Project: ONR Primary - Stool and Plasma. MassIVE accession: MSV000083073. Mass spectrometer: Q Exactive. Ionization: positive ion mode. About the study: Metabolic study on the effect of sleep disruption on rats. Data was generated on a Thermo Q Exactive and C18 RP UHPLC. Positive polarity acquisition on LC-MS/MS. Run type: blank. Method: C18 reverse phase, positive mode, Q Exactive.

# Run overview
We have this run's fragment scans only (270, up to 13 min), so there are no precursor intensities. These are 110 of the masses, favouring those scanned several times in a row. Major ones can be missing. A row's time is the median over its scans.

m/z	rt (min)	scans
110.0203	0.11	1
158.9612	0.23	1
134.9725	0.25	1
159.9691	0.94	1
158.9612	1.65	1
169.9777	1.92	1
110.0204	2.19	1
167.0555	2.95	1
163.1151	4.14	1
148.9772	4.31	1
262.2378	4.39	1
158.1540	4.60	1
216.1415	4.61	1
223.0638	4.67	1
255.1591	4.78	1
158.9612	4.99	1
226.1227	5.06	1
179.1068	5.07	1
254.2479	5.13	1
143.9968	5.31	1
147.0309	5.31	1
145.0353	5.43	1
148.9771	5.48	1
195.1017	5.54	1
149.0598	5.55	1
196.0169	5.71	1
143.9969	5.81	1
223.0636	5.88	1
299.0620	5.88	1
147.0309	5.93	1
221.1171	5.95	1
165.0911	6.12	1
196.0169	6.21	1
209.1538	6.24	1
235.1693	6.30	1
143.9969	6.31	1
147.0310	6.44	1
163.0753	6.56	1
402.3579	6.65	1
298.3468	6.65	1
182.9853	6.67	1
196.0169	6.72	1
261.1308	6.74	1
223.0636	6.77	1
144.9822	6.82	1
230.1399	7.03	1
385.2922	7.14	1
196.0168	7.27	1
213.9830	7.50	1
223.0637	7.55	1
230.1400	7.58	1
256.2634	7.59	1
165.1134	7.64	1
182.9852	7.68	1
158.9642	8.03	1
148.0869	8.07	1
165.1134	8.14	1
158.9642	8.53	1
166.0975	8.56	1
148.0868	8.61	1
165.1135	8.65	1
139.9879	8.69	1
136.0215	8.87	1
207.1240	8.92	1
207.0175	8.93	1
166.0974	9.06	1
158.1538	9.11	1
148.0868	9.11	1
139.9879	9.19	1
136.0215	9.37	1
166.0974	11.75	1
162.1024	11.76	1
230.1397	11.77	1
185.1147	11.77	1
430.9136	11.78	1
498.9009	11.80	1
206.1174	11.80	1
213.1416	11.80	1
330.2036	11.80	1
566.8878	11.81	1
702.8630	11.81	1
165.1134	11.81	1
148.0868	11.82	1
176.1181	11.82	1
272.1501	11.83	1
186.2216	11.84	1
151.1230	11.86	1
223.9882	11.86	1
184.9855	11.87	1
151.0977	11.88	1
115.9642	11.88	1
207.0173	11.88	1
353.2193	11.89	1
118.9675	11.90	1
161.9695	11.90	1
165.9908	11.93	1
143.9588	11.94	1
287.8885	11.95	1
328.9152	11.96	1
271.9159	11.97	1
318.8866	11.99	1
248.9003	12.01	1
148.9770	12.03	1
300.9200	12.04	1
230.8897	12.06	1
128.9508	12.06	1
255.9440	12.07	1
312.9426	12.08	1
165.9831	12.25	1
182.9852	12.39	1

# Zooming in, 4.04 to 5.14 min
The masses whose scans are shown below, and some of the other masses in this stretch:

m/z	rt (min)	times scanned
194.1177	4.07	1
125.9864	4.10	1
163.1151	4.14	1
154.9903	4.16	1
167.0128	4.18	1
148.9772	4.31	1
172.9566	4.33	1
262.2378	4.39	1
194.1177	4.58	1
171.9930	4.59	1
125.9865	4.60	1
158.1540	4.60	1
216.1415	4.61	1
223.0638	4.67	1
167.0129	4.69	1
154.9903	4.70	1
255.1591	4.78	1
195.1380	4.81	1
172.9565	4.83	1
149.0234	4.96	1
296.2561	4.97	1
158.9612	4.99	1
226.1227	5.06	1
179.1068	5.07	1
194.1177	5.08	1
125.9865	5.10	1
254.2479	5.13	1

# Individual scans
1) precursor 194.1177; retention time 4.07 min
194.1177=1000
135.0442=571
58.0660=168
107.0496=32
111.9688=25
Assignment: Tentatively (4-carboxyphenyl)methyl-trimethylazanium, C[N+](C)(C)Cc1ccc(C(=O)O)cc1 (C11H16NO2, [M]+).
Structure candidates for C11H16NO2 [M]+, most likely first: (4-carboxyphenyl)methyl-trimethylazanium, C[N+](C)(C)Cc1ccc(C(=O)O)cc1, p=0.58 | (3-carboxyphenyl)methyl-trimethylazanium, C[N+](C)(C)Cc1cccc(C(=O)O)c1, p=0.06 | not listed, p=0.36
Peak formulas, by exact mass: 194.1177 C11H16NO2+ precursor | 135.0442 C8H7O2+ loss of C3H9N | 107.0496 C7H7O+ loss of C4H9NO | 58.0660 C3H8N+

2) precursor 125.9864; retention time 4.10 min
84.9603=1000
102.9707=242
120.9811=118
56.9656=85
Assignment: Likely calcium adduct ion: CaC3H4NO2+.

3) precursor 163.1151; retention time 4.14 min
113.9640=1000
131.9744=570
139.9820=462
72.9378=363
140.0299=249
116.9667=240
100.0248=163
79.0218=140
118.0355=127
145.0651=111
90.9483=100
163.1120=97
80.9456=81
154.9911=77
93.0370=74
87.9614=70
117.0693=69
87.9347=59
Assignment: Best ion formula, uncertain: C8H19OS+. The call may need more than this one scan. Much of the strong signal is not assigned to this ion.

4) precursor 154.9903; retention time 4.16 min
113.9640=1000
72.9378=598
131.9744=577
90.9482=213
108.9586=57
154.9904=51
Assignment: Likely inorganic or metal-containing ion.

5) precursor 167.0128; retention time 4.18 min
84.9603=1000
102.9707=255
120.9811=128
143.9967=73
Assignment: Likely inorganic or metal-containing ion.

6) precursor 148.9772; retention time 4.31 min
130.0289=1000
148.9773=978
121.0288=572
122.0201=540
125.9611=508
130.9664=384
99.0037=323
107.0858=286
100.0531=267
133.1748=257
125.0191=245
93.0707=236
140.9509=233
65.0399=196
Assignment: Likely inorganic or metal-containing ion. A better scan would help confirm this.

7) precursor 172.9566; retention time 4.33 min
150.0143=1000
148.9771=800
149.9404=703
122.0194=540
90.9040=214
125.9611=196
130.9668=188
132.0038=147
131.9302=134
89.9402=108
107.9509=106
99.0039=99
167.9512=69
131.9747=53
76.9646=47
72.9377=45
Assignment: Likely inorganic or metal-containing ion.

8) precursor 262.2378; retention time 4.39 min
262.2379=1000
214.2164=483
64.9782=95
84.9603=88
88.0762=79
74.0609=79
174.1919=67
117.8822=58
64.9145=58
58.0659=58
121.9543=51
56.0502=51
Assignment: Tentatively N,N-bis(2-hydroxyethyl)decan-1-amine oxide, CCCCCCCCCC[N+]([O-])(CCO)CCO or a related isomer (C14H31NO3, [M+H]+).
Peak formulas, by exact mass: 262.2379 C14H32NO3+ precursor | 214.2164 C13H28NO+ loss of CH4O2 | 88.0762 C4H10NO+ | 74.0609 C3H8NO+ | 58.0659 C3H8N+ | 56.0502 C3H6N+

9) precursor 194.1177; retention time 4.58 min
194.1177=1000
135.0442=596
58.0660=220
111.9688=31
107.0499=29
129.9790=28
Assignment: Ion formula C11H16NO2+; adduct and structure open. A better scan would help confirm this.
Structure candidates for C11H16NO2 [M]+, most likely first: (4-carboxyphenyl)methyl-trimethylazanium, C[N+](C)(C)Cc1ccc(C(=O)O)cc1, p=0.47 | not listed, p=0.53
Peak formulas, by exact mass: 194.1177 C11H16NO2+ precursor | 135.0442 C8H7O2+ loss of C3H9N | 107.0499 C7H7O+ loss of C4H9NO | 58.0660 C3H8N+

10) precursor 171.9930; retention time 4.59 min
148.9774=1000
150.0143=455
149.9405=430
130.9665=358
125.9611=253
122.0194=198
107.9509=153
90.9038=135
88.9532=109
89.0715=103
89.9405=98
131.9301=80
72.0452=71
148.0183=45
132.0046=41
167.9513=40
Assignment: Likely inorganic or metal-containing ion.

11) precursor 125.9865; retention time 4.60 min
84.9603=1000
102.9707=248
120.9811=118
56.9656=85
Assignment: Likely calcium adduct ion: CaC3H4NO2+.

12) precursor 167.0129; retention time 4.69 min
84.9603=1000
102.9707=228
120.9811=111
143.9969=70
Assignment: Likely inorganic or metal-containing ion.

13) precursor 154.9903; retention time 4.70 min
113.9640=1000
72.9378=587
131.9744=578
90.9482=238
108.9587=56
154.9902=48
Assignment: Likely inorganic or metal-containing ion.

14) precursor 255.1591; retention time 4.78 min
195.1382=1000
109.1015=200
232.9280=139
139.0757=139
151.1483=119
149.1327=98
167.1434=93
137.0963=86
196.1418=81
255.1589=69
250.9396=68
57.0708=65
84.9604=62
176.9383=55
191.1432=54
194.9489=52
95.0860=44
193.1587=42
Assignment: Ion C14H23O4+, likely [M+H]+ of C14H22O4; structure open.
Peak formulas, by exact mass: 255.1589 C14H23O4+ precursor | 195.1382 C12H19O2+ loss of C2H4O2 | 193.1587 C13H21O+ loss of CH2O3 | 191.1432 C13H19O+ loss of CH2O2 + H2O | 167.1434 C11H19O+ loss of C3H4O3 | 151.1483 C11H19+ | 149.1327 C11H17+ | 139.0757 C8H11O2+ | 137.0963 C9H13O+ | 109.1015 C8H13+ | 95.0860 C7H11+ | 57.0708 C4H9+

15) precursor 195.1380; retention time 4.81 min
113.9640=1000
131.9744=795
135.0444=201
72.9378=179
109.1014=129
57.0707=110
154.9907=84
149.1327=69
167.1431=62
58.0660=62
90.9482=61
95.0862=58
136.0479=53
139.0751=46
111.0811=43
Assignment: Ion C12H19O2+, likely [M+H]+ of C12H18O2; structure open. Much of the strong signal is not assigned to this ion.

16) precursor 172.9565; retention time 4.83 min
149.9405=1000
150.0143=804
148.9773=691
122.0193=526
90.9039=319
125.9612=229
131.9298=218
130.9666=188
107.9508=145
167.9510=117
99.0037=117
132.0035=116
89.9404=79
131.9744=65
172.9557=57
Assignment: Likely inorganic or metal-containing ion.

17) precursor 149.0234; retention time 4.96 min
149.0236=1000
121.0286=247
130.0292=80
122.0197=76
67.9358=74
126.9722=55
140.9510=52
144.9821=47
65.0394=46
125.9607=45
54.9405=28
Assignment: Ion formula C8H5O3+; adduct and structure open. A better scan would help confirm this.

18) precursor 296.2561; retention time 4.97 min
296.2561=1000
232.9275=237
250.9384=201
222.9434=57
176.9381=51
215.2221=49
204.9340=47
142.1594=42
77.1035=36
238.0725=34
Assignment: Likely inorganic or metal-containing ion.

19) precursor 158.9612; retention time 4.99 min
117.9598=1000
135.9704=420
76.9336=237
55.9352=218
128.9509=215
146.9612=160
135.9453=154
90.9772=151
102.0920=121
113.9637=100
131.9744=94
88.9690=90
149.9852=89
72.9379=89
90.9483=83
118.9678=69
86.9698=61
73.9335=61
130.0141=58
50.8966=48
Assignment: Likely inorganic or metal-containing ion.

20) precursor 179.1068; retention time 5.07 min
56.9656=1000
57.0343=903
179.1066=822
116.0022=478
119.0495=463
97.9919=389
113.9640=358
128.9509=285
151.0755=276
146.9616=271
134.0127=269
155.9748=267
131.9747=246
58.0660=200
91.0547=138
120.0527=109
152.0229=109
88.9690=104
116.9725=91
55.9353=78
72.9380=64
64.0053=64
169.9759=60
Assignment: Ion C11H15O2+, likely [M+H]+ of C11H14O2; structure open. Much of the strong signal is not assigned to this ion.

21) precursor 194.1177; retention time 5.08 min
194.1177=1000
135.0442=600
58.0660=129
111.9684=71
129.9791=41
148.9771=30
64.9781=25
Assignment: Ion formula C11H16NO2+; adduct and structure open. A better scan would help confirm this.
Structure candidates for C11H16NO2 [M]+, most likely first: (4-carboxyphenyl)methyl-trimethylazanium, C[N+](C)(C)Cc1ccc(C(=O)O)cc1, p=0.47 | not listed, p=0.53
Peak formulas, by exact mass: 194.1177 C11H16NO2+ precursor | 135.0442 C8H7O2+ loss of C3H9N | 58.0660 C3H8N+

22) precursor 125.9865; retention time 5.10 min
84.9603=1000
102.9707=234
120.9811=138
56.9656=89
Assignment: Likely calcium adduct ion: CaC3H4NO2+.

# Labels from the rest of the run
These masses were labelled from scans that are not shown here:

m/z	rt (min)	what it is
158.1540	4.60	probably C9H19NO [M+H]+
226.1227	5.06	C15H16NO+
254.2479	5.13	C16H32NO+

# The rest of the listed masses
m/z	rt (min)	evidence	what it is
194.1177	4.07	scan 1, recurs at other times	tentatively (4-carboxyphenyl)methyl-trimethylazanium, C11H16NO2 [M]+, usually a lab contaminant (perhaps background, or a peak's tail)
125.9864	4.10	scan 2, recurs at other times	probably a calcium adduct ion (perhaps background, or a peak's tail)
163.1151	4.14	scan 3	tentatively C8H19OS+ (the spectrum may be mixed)
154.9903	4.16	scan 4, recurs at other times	probably an inorganic or metal-containing ion (perhaps background, or a peak's tail)
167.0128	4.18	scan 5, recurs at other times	probably an inorganic or metal-containing ion (perhaps background, or a peak's tail)
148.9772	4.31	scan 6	probably an inorganic or metal-containing ion
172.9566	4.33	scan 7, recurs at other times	probably an inorganic or metal-containing ion (perhaps background, or a peak's tail)
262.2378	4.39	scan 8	tentatively N,N-bis(2-hydroxyethyl)decan-1-amine oxide or an isomer, C14H31NO3 [M+H]+, usually a lab contaminant
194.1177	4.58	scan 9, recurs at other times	probably C11H16NO2+ (perhaps background, or a peak's tail)
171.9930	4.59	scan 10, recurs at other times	probably an inorganic or metal-containing ion (perhaps background, or a peak's tail)
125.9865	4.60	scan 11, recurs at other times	probably a calcium adduct ion (perhaps background, or a peak's tail)
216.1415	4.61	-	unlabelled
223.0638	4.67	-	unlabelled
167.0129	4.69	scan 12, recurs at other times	probably an inorganic or metal-containing ion (perhaps background, or a peak's tail)
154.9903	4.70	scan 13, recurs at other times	probably an inorganic or metal-containing ion (perhaps background, or a peak's tail)
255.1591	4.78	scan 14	probably C14H22O4 [M+H]+
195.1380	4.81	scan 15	probably C12H18O2 [M+H]+ (the spectrum may be mixed)
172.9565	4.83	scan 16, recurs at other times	probably an inorganic or metal-containing ion (perhaps background, or a peak's tail)
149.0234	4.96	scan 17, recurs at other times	probably C8H5O3+ (perhaps background, or a peak's tail)
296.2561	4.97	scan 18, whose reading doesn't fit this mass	unlabelled
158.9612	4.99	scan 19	probably an inorganic or metal-containing ion
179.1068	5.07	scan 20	probably C11H14O2 [M+H]+ (the spectrum may be mixed)
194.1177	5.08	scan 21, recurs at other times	probably C11H16NO2+ (perhaps background, or a peak's tail)
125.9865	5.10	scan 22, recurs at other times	probably a calcium adduct ion (perhaps background, or a peak's tail)